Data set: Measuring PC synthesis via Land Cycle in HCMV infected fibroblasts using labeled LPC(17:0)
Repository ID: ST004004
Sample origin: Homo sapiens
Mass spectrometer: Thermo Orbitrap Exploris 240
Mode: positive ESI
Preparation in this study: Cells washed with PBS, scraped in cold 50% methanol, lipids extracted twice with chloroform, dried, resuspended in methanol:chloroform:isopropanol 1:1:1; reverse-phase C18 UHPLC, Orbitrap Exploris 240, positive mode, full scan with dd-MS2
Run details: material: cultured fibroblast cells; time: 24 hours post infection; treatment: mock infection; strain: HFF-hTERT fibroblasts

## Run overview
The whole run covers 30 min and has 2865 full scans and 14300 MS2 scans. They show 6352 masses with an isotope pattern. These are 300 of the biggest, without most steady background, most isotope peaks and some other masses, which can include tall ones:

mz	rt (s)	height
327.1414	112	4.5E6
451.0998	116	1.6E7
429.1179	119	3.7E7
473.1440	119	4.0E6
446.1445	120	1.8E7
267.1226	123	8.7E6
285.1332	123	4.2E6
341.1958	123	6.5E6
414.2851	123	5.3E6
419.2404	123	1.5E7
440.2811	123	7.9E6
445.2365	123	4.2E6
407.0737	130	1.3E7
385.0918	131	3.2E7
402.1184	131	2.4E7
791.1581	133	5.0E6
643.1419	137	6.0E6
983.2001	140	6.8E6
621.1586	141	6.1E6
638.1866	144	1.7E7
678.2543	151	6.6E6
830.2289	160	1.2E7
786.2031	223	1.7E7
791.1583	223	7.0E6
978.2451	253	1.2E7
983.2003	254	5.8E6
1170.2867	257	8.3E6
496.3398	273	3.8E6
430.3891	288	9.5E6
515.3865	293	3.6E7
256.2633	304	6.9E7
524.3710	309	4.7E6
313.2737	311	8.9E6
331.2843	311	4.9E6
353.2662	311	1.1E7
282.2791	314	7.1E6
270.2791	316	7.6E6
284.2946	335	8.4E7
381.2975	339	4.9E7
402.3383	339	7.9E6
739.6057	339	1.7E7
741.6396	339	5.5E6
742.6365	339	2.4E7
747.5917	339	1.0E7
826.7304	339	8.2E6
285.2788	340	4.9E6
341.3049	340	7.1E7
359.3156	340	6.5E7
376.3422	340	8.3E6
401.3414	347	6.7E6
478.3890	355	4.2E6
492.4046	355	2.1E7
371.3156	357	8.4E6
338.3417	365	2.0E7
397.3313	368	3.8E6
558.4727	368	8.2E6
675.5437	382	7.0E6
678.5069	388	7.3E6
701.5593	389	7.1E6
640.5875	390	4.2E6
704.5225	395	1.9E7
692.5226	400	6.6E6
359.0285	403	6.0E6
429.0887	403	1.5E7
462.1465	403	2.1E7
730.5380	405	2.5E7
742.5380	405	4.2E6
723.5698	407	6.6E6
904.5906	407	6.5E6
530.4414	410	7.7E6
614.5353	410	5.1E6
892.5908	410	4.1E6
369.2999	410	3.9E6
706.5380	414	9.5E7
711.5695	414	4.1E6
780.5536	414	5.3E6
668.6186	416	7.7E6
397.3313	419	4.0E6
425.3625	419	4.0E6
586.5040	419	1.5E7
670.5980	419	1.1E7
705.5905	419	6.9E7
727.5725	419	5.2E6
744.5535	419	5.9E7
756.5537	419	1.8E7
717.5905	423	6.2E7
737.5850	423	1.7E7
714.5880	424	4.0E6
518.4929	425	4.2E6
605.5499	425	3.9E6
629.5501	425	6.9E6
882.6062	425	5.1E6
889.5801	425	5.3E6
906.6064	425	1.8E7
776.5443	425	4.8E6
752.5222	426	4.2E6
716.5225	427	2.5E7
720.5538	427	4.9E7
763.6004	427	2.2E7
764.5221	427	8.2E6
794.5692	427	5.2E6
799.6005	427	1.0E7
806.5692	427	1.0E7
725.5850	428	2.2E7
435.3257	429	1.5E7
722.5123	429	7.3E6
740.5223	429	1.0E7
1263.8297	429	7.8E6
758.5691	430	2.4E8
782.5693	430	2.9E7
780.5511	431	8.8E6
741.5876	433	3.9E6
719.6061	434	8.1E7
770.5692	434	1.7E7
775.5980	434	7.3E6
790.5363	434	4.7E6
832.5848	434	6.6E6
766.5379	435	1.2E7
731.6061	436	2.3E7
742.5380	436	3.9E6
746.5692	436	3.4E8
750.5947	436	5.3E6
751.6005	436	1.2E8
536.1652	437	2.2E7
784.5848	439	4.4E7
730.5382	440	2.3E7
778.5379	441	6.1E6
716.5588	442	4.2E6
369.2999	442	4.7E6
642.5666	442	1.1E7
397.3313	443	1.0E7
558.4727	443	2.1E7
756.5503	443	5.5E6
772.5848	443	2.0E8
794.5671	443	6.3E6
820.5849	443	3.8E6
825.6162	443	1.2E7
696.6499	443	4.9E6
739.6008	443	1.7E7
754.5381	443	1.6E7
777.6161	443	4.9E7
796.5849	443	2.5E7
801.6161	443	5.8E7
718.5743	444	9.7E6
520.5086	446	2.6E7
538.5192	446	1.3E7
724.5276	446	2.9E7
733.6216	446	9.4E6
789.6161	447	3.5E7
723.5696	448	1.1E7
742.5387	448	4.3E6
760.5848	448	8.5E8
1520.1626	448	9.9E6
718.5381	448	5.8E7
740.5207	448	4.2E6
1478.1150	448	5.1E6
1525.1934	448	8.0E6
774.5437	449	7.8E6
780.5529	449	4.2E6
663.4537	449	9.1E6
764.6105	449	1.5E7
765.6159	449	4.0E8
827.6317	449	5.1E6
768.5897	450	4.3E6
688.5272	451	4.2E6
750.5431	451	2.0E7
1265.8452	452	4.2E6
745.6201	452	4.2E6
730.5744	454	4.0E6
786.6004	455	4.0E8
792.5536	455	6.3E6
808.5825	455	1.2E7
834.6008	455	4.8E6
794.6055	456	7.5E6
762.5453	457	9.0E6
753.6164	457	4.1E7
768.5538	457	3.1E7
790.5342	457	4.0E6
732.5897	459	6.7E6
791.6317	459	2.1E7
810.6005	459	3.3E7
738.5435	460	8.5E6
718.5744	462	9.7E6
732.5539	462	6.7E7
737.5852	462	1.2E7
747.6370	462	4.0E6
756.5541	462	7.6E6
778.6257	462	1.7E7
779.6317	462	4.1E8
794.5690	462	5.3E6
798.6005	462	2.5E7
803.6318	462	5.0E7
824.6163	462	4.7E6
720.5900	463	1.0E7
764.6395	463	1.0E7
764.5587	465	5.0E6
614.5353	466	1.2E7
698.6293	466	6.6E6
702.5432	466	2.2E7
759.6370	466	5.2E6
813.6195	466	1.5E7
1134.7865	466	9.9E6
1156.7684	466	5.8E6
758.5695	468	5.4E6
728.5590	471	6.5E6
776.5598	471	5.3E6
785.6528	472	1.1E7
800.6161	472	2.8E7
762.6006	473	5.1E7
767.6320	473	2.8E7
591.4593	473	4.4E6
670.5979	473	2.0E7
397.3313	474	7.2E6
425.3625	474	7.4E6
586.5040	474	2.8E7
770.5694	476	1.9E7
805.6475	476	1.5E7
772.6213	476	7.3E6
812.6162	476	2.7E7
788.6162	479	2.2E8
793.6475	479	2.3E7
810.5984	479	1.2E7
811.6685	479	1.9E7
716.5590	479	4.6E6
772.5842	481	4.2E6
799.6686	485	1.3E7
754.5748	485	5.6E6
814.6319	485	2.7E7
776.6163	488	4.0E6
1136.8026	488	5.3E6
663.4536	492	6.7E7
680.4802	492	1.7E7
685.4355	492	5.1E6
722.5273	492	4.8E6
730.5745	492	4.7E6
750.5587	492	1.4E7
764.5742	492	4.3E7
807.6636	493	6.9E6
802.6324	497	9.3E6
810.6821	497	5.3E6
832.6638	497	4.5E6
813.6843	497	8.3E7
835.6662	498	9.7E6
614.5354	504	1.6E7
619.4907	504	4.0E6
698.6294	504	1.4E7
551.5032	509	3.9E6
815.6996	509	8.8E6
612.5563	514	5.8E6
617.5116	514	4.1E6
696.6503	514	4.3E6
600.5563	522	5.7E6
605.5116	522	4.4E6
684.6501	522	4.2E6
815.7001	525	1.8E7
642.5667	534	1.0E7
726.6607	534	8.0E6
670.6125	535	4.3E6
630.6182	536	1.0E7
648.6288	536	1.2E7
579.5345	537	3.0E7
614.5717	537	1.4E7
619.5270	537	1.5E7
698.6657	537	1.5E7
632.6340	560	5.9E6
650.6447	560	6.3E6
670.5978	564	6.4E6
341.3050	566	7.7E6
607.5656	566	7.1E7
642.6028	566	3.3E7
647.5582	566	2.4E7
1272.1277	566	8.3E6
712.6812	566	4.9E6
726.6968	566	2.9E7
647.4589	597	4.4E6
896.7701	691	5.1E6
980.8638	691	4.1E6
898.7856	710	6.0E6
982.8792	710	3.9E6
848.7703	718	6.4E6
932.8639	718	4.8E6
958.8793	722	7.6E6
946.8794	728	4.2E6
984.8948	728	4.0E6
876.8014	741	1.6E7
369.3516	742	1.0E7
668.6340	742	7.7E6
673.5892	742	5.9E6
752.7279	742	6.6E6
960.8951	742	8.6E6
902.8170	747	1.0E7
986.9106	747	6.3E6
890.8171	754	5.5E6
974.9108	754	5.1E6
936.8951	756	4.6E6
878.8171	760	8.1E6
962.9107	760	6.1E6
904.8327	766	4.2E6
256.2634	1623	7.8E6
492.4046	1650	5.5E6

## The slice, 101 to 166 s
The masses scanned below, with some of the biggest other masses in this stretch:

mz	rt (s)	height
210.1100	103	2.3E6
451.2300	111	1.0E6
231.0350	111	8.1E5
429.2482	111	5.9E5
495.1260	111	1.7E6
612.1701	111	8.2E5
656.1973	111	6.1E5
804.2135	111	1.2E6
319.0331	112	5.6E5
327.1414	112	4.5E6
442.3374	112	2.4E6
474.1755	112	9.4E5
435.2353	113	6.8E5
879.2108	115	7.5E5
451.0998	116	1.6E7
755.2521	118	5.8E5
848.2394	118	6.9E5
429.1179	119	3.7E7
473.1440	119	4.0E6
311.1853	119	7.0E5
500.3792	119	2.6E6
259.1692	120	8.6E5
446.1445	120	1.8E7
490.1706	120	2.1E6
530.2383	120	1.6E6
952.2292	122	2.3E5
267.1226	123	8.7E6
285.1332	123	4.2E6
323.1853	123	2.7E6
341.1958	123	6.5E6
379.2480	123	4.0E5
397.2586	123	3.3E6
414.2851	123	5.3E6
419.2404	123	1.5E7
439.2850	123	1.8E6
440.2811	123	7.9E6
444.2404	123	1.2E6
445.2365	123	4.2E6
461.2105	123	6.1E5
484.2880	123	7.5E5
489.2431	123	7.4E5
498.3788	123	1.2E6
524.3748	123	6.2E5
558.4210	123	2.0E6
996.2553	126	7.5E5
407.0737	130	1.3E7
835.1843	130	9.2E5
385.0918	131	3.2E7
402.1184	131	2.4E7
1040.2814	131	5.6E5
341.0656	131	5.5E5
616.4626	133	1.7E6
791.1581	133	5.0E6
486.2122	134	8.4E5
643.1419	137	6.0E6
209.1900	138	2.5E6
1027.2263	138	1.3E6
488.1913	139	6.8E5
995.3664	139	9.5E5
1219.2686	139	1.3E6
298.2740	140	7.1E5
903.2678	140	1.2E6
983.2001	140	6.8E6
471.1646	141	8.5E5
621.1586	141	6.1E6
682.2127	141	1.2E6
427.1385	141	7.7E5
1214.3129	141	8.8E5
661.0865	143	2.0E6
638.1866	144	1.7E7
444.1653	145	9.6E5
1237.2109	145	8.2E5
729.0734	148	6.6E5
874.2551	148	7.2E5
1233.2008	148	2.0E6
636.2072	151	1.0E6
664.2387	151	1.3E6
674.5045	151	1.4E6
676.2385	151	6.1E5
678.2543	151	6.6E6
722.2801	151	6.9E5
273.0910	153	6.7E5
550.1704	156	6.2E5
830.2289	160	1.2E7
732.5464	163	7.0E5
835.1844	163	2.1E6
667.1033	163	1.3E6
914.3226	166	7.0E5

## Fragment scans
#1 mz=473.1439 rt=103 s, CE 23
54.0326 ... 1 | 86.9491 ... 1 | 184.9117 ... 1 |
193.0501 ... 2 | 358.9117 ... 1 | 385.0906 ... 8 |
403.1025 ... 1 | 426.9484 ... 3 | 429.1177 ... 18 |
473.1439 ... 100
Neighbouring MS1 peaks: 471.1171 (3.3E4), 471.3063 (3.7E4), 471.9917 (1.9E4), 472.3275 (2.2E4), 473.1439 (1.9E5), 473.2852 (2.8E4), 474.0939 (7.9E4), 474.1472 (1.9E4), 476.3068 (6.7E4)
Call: [M+H]+ of C24H24O10; a weak lead is O=C1OCCOCCOC(=O)c2cccc(c2)C(=O)OCCOCCOC(=O)c2cccc1c2 or something close to it.
Fragment ions:
193.0501 C10H9O4+
385.0906 C20H17O8+
403.1025 C20H19O9+
429.1177 C22H21O9+
473.1439 C24H25O10+ (precursor)

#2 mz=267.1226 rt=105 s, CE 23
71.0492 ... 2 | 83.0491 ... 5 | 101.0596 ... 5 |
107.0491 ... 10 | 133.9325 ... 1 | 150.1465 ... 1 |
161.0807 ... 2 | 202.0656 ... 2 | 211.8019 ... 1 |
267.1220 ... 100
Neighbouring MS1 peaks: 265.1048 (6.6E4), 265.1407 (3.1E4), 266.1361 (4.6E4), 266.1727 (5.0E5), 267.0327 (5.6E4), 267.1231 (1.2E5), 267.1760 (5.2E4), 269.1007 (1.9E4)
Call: Composition C14H19O5+; not identified further.
Fragment ions:
71.0492 C4H7O+
83.0491 C5H7O+
101.0596 C5H9O2+
107.0491 C7H7O+
161.0807 C7H13O4+
267.1220 C14H19O5+ (precursor)

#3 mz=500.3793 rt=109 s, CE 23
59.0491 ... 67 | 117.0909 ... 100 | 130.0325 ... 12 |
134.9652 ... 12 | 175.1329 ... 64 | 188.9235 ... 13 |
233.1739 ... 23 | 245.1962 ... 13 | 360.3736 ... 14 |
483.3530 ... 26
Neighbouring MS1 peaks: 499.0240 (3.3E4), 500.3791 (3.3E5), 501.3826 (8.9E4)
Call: C24H50O9, seen as [M+NH4]+; assigned to PPG (8), CC(O)COC(C)COC(C)COC(C)COC(C)COC(C)COC(C)COC(C)CO. Likely class: Organooxygen compounds.
Fragment ions:
59.0491 C3H7O+
117.0909 C6H13O2+
175.1329 C9H19O3+
233.1739 C12H25O4+
483.3530 C24H51O9+
Possible structures for C24H50O9 [M+NH4]+ (probability):
PPG (8), CC(O)COC(C)COC(C)COC(C)COC(C)COC(C)COC(C)COC(C)CO, p=0.90
not listed, p=0.10

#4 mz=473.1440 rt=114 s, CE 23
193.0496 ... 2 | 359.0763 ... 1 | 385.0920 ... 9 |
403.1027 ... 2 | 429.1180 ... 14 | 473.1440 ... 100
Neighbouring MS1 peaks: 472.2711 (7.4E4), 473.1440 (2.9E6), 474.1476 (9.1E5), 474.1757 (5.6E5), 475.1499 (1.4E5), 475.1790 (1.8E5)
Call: Composition C24H25O10+; not identified further.
Fragment ions:
193.0496 C10H9O4+
359.0763 C18H15O8+
385.0920 C20H17O8+
403.1027 C20H19O9+
429.1180 C22H21O9+
473.1440 C24H25O10+ (precursor)

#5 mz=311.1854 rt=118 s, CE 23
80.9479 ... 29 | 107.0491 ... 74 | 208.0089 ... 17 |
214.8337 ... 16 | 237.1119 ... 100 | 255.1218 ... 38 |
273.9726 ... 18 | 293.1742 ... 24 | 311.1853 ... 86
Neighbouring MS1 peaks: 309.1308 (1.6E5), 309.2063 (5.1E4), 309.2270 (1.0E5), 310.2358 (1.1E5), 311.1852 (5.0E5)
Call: Best ion formula, uncertain: C17H27O5+. Another ion of the same compound would help confirm this.
Fragment ions:
107.0491 C7H7O+
237.1119 C13H17O4+
255.1218 C13H19O5+
293.1742 C17H25O4+
311.1853 C17H27O5+ (precursor)

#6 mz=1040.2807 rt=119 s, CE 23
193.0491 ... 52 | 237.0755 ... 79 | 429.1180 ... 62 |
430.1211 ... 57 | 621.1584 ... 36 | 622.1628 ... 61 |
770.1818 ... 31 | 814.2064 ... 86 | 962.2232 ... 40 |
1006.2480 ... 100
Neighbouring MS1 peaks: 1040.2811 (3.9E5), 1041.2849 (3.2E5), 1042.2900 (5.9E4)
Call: Best ion formula, uncertain: C52H50NO22+. A better scan would help confirm this.
Fragment ions:
193.0491 C10H9O4+
237.0755 C12H13O5+
429.1180 C22H21O9+
621.1584 C32H29O13+
622.1628 C24H32NO18+
770.1818 C40H34O16+•
814.2064 C49H34O12+•
962.2232 C50H42O20+•

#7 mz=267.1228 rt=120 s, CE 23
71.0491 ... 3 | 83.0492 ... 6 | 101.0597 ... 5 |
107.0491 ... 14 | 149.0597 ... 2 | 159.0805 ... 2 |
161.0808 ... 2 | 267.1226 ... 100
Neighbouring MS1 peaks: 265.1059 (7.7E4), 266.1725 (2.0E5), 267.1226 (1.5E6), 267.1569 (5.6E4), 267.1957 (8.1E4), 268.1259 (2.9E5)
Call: Composition C14H19O5+; not identified further.
Fragment ions:
71.0491 C4H7O+
83.0492 C5H7O+
101.0597 C5H9O2+
107.0491 C7H7O+
149.0597 C9H9O2+
159.0805 C11H11O+
161.0808 C7H13O4+
267.1226 C14H19O5+ (precursor)

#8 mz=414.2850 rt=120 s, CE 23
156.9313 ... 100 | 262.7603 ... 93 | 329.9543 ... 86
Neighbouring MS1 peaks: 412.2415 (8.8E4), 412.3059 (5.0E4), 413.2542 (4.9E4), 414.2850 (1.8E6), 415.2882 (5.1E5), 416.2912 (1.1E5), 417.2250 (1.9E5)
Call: Best ion formula, uncertain: C22H40NO6+. Another ion of the same compound would help confirm this.

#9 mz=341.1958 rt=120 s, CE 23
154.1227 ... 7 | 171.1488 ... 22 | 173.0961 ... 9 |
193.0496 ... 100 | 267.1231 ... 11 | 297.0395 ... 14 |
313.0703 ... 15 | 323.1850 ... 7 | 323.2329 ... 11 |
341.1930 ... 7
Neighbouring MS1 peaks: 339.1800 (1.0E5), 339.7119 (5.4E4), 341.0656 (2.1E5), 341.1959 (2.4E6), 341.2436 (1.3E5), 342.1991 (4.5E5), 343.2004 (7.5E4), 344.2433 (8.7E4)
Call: Best ion formula, uncertain: C18H29O6+. Another ion of the same compound would help confirm this.

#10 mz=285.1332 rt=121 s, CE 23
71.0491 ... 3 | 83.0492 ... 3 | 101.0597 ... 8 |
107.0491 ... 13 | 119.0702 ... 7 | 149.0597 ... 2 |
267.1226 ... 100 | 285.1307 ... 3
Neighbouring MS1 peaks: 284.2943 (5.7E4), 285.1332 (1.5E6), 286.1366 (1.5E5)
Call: Ion C14H21O6+, likely [M+H]+ of C14H20O6; structure open. Likely class: Fatty Acyls.
Fragment ions:
101.0597 C5H9O2+
107.0491 C7H7O+
119.0702 C5H11O3+
267.1226 C14H19O5+
285.1307 C14H21O6+ (precursor)
Possible structures for C14H20O6 [M+H]+ (probability):
O=C(CCc1ccc(O)cc1)OCC(CO)(CO)CO (in silico), p=0.21
not listed, p=0.79

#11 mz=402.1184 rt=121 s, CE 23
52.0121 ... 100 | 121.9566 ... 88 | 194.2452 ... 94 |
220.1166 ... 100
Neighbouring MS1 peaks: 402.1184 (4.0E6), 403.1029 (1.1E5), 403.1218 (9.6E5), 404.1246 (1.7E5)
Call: Best ion formula, uncertain: C20H20NO8+. Another ion of the same compound would help confirm this. Some main peaks are unassigned, so the spectrum may be mixed.

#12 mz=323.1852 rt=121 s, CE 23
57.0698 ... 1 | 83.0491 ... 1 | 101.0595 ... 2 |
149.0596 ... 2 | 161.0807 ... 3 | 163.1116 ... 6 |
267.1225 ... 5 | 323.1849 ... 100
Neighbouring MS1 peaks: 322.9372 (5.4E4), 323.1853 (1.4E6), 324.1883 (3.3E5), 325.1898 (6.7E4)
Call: Best ion formula, uncertain: C18H27O5+.
Fragment ions:
57.0698 C4H9+
83.0491 C5H7O+
101.0595 C5H9O2+
149.0596 C9H9O2+
161.0807 C7H13O4+
163.1116 C11H15O+
267.1225 C14H19O5+
323.1849 C18H27O5+ (precursor)

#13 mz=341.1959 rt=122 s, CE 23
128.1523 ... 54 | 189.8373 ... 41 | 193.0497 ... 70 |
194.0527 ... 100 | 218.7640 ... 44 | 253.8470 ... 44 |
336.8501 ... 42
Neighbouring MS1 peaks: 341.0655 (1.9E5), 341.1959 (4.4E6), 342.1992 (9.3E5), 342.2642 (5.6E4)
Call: Best ion formula, uncertain: C18H29O6+. Another ion of the same compound would help confirm this. Some main peaks are unassigned, so the spectrum may be mixed.

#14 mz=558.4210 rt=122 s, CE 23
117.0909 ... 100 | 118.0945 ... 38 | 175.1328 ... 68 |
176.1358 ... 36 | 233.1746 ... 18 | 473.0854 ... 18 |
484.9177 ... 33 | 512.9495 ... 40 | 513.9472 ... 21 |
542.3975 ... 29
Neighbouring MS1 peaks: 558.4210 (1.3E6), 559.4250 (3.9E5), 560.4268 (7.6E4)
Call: [M+NH4]+ of C27H56O10; a weak lead is PPG (9), CC(O)COC(C)COC(C)COC(C)COC(C)COC(C)COC(C)COC(C)COC(C)CO or something close to it. Some main peaks are unassigned, so the spectrum may be mixed.

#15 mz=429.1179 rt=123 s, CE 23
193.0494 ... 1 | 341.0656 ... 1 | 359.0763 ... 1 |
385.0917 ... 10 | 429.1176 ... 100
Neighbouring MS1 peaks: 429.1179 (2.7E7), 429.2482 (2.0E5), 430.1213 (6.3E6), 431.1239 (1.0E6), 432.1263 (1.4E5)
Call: Best ion formula, uncertain: C22H21O9+.
Fragment ions:
193.0494 C10H9O4+
341.0656 C18H13O7+
359.0763 C18H15O8+
385.0917 C20H17O8+
429.1176 C22H21O9+ (precursor)

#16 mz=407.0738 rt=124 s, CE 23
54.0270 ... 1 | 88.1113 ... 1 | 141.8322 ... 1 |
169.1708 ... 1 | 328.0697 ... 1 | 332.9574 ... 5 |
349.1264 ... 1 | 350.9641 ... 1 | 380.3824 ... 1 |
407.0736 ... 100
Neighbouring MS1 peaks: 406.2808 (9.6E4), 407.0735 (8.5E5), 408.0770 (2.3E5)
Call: Comes out with scan 11, and together they fit one molecule, C20H16O8, as [M+NH4]+ there and [M+Na]+ here. So this ion is probably C20H16NaO8+.

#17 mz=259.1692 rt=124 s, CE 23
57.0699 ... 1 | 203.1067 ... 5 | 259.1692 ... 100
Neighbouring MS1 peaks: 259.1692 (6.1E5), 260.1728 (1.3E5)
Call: Ion C17H23O2+, likely [M+H]+ of C17H22O2; structure open.
Fragment ions:
57.0699 C4H9+
203.1067 C13H15O2+
259.1692 C17H23O2+ (precursor)

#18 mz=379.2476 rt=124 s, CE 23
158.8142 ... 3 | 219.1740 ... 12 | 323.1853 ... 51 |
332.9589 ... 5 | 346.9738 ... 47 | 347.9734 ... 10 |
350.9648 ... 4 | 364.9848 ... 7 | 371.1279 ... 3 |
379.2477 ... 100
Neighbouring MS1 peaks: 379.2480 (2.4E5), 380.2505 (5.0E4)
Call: Best ion formula, uncertain: C22H35O5+. Another ion of the same compound would help confirm this.

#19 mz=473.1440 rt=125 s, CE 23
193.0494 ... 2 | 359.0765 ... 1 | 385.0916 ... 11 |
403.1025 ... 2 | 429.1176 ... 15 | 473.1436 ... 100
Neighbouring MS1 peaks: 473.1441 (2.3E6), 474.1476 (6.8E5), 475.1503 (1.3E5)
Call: [M+H]+ of C24H24O10; a weak lead is O=C1OCCOCCOC(=O)c2cccc(c2)C(=O)OCCOCCOC(=O)c2cccc1c2 or something close to it.
Fragment ions:
193.0494 C10H9O4+
359.0765 C18H15O8+
385.0916 C20H17O8+
403.1025 C20H19O9+
429.1176 C22H21O9+
473.1436 C24H25O10+ (precursor)

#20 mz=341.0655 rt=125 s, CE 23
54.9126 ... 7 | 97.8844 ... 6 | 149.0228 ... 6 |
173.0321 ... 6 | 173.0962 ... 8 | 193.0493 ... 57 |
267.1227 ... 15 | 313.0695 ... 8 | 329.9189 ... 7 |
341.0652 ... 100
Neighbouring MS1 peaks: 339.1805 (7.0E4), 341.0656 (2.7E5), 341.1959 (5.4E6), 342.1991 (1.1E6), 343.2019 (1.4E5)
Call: Best ion formula, uncertain: C18H13O7+. A better scan would help confirm this. The spectrum may be mixed.
Fragment ions:
149.0228 C8H5O3+
193.0493 C10H9O4+
313.0695 C17H13O6+
341.0652 C18H13O7+ (precursor)
Possible structures for C18H14O8 [M+H-H2O]+ (probability):
O=C(O)c1ccccc1C(=O)OCCOC(=O)c1ccccc1C(=O)O, p=0.13
not listed, p=0.87

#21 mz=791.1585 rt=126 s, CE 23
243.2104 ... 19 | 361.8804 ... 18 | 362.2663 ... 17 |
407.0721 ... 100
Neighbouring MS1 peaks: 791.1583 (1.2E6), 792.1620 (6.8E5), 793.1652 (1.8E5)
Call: Elutes with scan 11, and together they fit one molecule, C20H16O8, as [M+NH4]+ there and [2M+Na]+ here. The ion is then C40H32NaO16+.

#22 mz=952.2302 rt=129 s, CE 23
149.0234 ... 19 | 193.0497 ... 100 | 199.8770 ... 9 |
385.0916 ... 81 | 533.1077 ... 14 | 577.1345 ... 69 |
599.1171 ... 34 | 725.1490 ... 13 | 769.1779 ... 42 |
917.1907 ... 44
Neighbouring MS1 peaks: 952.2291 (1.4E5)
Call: Best ion formula, uncertain: C48H42NO20+.
Fragment ions:
149.0234 C8H5O3+
193.0497 C10H9O4+
385.0916 C20H17O8+
533.1077 C28H21O11+
577.1345 C30H25O12+
599.1171 C32H23O12+
725.1490 C38H29O15+
917.1907 C48H37O19+

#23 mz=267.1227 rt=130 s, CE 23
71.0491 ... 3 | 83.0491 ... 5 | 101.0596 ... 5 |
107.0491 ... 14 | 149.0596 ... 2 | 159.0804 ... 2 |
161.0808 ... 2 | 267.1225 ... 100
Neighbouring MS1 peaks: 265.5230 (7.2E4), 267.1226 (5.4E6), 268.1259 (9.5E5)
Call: Appears at about the same time as scan 10, and the two masses fit one molecule, C14H20O6, as [M+H]+ there and [M+H-H2O]+ here. That would make the ion C14H19O5+.
Fragment ions:
71.0491 C4H7O+
83.0491 C5H7O+
101.0596 C5H9O2+
107.0491 C7H7O+
149.0596 C9H9O2+
159.0804 C11H11O+
161.0808 C7H13O4+
267.1225 C14H19O5+ (precursor)

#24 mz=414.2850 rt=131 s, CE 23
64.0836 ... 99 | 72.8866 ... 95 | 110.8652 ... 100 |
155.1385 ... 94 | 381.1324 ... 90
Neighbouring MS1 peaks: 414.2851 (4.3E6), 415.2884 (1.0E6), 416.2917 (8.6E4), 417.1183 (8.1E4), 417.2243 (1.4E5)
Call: Best ion formula, uncertain: C22H40NO6+. Another ion of the same compound would help confirm this. Some main peaks are unassigned, so the spectrum may be mixed.

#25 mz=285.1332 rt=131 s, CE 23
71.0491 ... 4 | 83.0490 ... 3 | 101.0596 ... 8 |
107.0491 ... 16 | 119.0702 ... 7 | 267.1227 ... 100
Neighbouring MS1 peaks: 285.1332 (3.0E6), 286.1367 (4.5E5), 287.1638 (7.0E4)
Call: Ion C14H21O6+, likely [M+H]+ of C14H20O6; structure open. Likely class: Fatty Acyls.
Fragment ions:
101.0596 C5H9O2+
107.0491 C7H7O+
119.0702 C5H11O3+
267.1227 C14H19O5+
Possible structures for C14H20O6 [M+H]+ (probability):
O=C(CCc1ccc(O)cc1)OCC(CO)(CO)CO (in silico), p=0.21
not listed, p=0.79

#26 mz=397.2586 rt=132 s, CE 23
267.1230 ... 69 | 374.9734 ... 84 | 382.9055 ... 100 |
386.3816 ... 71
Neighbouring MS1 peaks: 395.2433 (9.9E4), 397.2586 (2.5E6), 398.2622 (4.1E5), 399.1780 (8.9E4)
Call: Best ion formula, uncertain: C22H37O6+. A better scan would help confirm this.

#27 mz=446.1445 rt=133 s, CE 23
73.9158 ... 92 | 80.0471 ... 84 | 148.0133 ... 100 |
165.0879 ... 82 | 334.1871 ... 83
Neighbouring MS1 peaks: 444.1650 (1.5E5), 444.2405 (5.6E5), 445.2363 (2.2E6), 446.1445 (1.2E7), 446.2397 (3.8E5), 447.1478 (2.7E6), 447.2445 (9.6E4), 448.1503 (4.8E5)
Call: Best ion formula, uncertain: C22H24NO9+. Another ion of the same compound would help confirm this.

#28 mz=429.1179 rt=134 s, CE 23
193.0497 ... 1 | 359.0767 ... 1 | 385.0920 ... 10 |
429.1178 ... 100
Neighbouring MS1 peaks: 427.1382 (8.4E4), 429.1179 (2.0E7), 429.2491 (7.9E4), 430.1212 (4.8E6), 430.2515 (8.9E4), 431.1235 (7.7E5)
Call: Best ion formula, uncertain: C22H21O9+.
Fragment ions:
193.0497 C10H9O4+
359.0767 C18H15O8+
385.0920 C20H17O8+
429.1178 C22H21O9+ (precursor)

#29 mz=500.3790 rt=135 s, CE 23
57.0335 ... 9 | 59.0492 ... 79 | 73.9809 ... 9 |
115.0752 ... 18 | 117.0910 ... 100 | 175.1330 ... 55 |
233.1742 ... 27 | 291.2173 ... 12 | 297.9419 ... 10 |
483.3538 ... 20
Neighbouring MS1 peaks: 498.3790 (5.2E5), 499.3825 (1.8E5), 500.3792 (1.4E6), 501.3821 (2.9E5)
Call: Tentatively PPG (8), CC(O)COC(C)COC(C)COC(C)COC(C)COC(C)COC(C)COC(C)CO (C24H50O9, [M+NH4]+). Likely class: Organooxygen compounds.
Fragment ions:
57.0335 C3H5O+
59.0492 C3H7O+
115.0752 C6H11O2+
117.0910 C6H13O2+
175.1330 C9H19O3+
233.1742 C12H25O4+
483.3538 C24H51O9+
Possible structures for C24H50O9 [M+NH4]+ (probability):
PPG (8), CC(O)COC(C)COC(C)COC(C)COC(C)COC(C)COC(C)COC(C)CO, p=0.70
CC(O)COC(C)COC(C)COC(C)COCC(C)OCC(C)OCC(C)OCC(C)O, p=0.06
not listed, p=0.24

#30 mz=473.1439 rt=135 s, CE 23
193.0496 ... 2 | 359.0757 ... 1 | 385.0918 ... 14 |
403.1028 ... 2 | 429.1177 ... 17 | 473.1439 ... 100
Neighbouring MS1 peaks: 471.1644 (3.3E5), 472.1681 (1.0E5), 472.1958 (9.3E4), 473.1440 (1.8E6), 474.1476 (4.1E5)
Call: [M+H]+ of C24H24O10; a weak lead is O=C1OCCOCCOC(=O)c2cccc(c2)C(=O)OCCOCCOC(=O)c2cccc1c2 or something close to it.
Fragment ions:
193.0496 C10H9O4+
359.0757 C18H15O8+
385.0918 C20H17O8+
403.1028 C20H19O9+
429.1177 C22H21O9+
473.1439 C24H25O10+ (precursor)

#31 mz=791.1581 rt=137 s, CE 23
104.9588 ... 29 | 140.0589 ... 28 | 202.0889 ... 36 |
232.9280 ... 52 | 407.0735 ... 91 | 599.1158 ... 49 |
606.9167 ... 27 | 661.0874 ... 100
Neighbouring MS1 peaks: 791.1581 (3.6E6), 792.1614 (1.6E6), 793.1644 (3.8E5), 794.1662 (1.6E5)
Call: This mass peaks at the same time as that of scan 11, and the two masses fit one molecule, C20H16O8, as [M+NH4]+ there and [2M+Na]+ here. That would make the ion C40H32NaO16+.

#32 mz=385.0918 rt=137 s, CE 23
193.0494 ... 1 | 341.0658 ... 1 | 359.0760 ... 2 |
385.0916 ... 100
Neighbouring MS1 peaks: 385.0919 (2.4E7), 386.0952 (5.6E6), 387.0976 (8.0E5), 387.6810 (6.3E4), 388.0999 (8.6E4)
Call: Tentatively O=C1OCCOC(=O)c2ccc(cc2)C(=O)OCCOC(=O)c2ccc1cc2 (C20H16O8, [M+H]+).
Fragment ions:
193.0494 C10H9O4+
341.0658 C18H13O7+
359.0760 C18H15O8+
385.0916 C20H17O8+ (precursor)
Possible structures for C20H16O8 [M+H]+ (probability):
O=C1OCCOC(=O)c2ccc(cc2)C(=O)OCCOC(=O)c2ccc1cc2, p=0.63
O=C1OCCOC(=O)c2cccc(c2)C(=O)OCCOC(=O)c2cccc1c2, p=0.05
not listed, p=0.32

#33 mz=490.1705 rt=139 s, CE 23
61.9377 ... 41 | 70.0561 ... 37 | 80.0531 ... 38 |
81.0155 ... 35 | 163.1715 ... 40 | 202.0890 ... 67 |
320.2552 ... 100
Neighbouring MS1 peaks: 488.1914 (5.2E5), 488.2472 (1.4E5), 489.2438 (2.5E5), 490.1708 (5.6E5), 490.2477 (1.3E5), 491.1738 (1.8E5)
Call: Best ion formula, uncertain: C24H28NO10+. Another ion of the same compound would help confirm this.

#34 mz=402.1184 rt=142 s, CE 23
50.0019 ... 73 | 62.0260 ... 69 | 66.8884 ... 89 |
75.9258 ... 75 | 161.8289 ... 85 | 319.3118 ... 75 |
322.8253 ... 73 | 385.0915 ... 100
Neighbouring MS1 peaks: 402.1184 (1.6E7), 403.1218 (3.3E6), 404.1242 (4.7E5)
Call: Best ion formula, uncertain: C20H20NO8+. Another ion of the same compound would help confirm this. Some main peaks are unassigned, so the spectrum may be mixed.

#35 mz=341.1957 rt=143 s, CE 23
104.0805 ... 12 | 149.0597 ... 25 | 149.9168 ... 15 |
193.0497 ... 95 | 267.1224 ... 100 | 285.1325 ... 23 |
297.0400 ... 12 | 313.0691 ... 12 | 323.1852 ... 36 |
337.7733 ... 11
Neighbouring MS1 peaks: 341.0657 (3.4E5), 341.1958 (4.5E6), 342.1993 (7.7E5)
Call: Best ion formula, uncertain: C18H29O6+. Another ion of the same compound would help confirm this.
Fragment ions:
149.0597 C9H9O2+
267.1224 C14H19O5+
285.1325 C14H21O6+
323.1852 C18H27O5+

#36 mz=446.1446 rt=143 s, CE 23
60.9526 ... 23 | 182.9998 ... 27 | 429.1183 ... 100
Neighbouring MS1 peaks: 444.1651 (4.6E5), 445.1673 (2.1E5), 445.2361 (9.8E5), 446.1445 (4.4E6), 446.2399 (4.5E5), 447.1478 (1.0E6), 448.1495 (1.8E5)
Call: Best ion formula, uncertain: C22H24NO9+. Another ion of the same compound would help confirm this.
Fragment ions:
429.1183 C22H21O9+

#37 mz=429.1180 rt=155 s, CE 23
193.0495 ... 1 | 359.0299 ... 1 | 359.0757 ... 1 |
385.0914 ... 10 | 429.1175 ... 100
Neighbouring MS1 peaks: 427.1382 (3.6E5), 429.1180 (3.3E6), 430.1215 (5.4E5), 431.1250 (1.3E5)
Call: Reads as siloxane background ion. A better scan would help confirm this.

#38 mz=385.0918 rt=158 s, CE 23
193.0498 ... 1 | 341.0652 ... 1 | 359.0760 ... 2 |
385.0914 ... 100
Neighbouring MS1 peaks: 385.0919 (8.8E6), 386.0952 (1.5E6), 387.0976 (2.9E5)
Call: This mass peaks at the same time as that of scan 34, whose fragments include this mass, so it may be a piece formed before the scan. Going by this scan only: Tentatively O=C1OCCOC(=O)c2ccc(cc2)C(=O)OCCOC(=O)c2ccc1cc2 (C20H16O8, [M+H]+).
Fragment ions:
193.0498 C10H9O4+
341.0652 C18H13O7+
359.0760 C18H15O8+
385.0914 C20H17O8+ (precursor)
Possible structures for C20H16O8 [M+H]+ (probability):
O=C1OCCOC(=O)c2ccc(cc2)C(=O)OCCOC(=O)c2ccc1cc2, p=0.63
O=C1OCCOC(=O)c2cccc(c2)C(=O)OCCOC(=O)c2cccc1c2, p=0.05
not listed, p=0.32

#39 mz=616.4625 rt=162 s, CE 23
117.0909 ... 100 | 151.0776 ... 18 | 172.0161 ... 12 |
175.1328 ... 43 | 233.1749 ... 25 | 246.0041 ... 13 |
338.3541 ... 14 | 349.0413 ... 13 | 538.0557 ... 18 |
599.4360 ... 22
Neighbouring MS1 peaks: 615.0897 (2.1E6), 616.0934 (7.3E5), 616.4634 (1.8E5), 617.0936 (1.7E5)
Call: [M+NH4]+ of C30H62O11; probably PPG (10), CC(O)COC(C)COC(C)COC(C)COC(C)COC(C)COC(C)COC(C)COC(C)COC(C)CO or a near isomer. Likely class: Organooxygen compounds. A better scan would help confirm this. The spectrum may be mixed.
Fragment ions:
117.0909 C6H13O2+
175.1328 C9H19O3+
233.1749 C12H25O4+
599.4360 C30H63O11+
Possible structures for C30H62O11 [M+NH4]+ (probability):
PPG (10), CC(O)COC(C)COC(C)COC(C)COC(C)COC(C)COC(C)COC(C)COC(C)COC(C)CO, p=0.31
not listed, p=0.69

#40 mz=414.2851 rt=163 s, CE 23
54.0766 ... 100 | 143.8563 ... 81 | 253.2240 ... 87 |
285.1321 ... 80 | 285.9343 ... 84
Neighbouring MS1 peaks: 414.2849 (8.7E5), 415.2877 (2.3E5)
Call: Best ion formula, uncertain: C22H40NO6+. Another ion of the same compound would help confirm this. Some main peaks are unassigned, so the spectrum may be mixed.

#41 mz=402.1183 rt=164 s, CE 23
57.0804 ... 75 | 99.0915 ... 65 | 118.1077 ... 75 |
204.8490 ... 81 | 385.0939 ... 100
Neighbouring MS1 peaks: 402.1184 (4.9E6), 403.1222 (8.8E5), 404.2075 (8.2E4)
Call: Best ion formula, uncertain: C20H20NO8+. Another ion of the same compound would help confirm this. Some main peaks are unassigned, so the spectrum may be mixed.

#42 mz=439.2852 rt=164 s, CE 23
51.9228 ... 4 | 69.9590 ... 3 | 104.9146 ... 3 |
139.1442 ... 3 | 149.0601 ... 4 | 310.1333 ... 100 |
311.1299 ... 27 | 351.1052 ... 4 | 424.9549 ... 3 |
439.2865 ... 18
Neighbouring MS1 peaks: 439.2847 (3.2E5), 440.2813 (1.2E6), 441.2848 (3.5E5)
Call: Ranked ion formulas (unconfirmed): C29H35N4+ 0.43. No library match.

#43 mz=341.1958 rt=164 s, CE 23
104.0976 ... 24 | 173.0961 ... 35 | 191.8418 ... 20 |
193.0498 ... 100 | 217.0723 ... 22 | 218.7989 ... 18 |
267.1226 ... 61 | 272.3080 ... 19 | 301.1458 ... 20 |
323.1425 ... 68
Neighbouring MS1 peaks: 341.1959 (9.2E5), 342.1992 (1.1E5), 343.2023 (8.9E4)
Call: Best ion formula, uncertain: C18H29O6+. Another ion of the same compound would help confirm this.

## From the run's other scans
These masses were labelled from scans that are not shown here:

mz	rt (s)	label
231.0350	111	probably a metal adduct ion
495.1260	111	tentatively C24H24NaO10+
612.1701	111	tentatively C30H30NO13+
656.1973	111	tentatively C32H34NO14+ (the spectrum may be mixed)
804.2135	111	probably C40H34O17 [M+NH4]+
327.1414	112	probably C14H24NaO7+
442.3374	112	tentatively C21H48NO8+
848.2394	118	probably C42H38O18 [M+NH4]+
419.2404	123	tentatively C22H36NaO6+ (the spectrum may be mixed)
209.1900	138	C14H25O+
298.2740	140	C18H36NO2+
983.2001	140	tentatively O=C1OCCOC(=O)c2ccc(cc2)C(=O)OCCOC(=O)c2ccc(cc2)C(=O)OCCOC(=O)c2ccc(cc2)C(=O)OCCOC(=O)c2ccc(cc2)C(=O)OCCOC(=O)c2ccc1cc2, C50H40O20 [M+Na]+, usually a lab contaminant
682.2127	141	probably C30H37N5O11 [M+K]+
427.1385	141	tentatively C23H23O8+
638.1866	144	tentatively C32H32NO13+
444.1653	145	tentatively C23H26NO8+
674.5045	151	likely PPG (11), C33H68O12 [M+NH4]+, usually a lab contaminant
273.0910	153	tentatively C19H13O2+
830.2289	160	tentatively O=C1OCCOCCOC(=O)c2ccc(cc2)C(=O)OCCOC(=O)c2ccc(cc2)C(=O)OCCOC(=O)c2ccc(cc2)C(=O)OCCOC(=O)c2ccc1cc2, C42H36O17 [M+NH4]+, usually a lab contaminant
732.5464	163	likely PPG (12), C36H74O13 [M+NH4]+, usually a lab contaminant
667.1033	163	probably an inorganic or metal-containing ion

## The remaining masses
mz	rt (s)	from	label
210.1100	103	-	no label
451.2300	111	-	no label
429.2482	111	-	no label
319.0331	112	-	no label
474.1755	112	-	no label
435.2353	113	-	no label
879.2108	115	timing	probably [2M+Na]+ of the molecule that gives 429.1179 (tentatively C22H20O9)
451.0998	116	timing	probably [M+Na]+ of the molecule that gives 429.1179 (tentatively C22H20O9)
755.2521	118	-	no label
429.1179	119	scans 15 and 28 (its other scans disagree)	tentatively C22H21O9+, which with 451.0998 and 879.2108 fits [M+H]+ of C22H20O9
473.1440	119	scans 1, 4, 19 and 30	tentatively O=C1OCCOCCOC(=O)c2cccc(c2)C(=O)OCCOCCOC(=O)c2cccc1c2 or an isomer, C24H24O10 [M+H]+, usually a lab contaminant
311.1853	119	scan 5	tentatively C17H27O5+
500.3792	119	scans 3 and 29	PPG (8), C24H50O9 [M+NH4]+, usually a lab contaminant
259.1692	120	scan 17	probably C17H22O2 [M+H]+
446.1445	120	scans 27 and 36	tentatively C22H24NO9+
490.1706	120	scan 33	tentatively C24H28NO10+
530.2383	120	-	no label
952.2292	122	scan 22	tentatively C48H42NO20+
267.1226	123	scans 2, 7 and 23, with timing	probably [M+H-H2O]+ of the molecule that gives 285.1332 (C14H20O6)
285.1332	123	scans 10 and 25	probably C14H20O6 [M+H]+
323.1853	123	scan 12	tentatively C18H27O5+
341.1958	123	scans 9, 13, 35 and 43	tentatively C18H29O6+
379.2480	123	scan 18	tentatively C22H35O5+
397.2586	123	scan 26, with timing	probably [M+H]+ of the molecule that gives 419.2404 (tentatively C22H36O6)
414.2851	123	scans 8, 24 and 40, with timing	probably [M+NH4]+ of the molecule that gives 419.2404 (tentatively C22H36O6)
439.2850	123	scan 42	no label
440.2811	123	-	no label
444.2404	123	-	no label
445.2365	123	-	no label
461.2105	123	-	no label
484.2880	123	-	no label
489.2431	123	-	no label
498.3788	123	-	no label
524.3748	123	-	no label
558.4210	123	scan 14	tentatively PPG (9) or an isomer, C27H56O10 [M+NH4]+ (the spectrum may be mixed), usually a lab contaminant
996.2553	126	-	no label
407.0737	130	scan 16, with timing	probably [M+Na]+ of the molecule that gives 385.0918 (C20H16O8), usually a lab contaminant
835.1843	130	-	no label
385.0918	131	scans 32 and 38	tentatively O=C1OCCOC(=O)c2ccc(cc2)C(=O)OCCOC(=O)c2ccc1cc2, C20H16O8 [M+H]+, usually a lab contaminant
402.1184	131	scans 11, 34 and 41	tentatively C20H20NO8+ (the spectrum may be mixed)
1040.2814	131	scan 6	tentatively C52H50NO22+
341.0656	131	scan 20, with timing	C18H13O7+, probably an in-source fragment of the molecule that gives 385.0918 (C20H16O8), usually a lab contaminant
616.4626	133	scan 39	likely PPG (10) or an isomer, C30H62O11 [M+NH4]+ (the spectrum may be mixed), usually a lab contaminant
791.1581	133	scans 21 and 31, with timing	probably [2M+Na]+ of the molecule that gives 385.0918 (C20H16O8), usually a lab contaminant
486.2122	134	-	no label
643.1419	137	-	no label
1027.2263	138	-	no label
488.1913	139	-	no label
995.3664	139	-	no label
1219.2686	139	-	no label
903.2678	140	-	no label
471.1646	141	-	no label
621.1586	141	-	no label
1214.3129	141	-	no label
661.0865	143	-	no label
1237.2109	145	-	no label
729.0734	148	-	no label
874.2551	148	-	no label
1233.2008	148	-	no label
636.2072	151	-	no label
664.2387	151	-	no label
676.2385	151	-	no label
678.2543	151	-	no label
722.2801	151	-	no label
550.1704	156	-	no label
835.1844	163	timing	probably [M+Na]+ of the molecule that gives 830.2289 (C42H36O17), usually a lab contaminant
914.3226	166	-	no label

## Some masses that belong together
- At 119 s, 3 masses probably come from one molecule, C22H20O9: 429.1179 [M+H]+, 451.0998 [M+Na]+ and 879.2108 [2M+Na]+.
- At 123 s, 2 masses probably come from one molecule, C14H20O6: 285.1332 [M+H]+ and 267.1226 [M+H-H2O]+.
- At 123 s, 3 masses probably come from one molecule, C22H36O6: 419.2404 [M+Na]+, 397.2586 [M+H]+ and 414.2851 [M+NH4]+.
- At 131 s, 4 masses probably come from one molecule, tentatively O=C1OCCOC(=O)c2ccc(cc2)C(=O)OCCOC(=O)c2ccc1cc2 (C20H16O8), usually a lab contaminant: 385.0918 [M+H]+, 407.0737 [M+Na]+, 791.1581 [2M+Na]+ and 341.0656 fragment.
- At 160 s, 2 masses probably come from one molecule, tentatively O=C1OCCOCCOC(=O)c2ccc(cc2)C(=O)OCCOC(=O)c2ccc(cc2)C(=O)OCCOC(=O)c2ccc(cc2)C(=O)OCCOC(=O)c2ccc1cc2 (C42H36O17), usually a lab contaminant: 830.2289 [M+NH4]+ and 835.1844 [M+Na]+.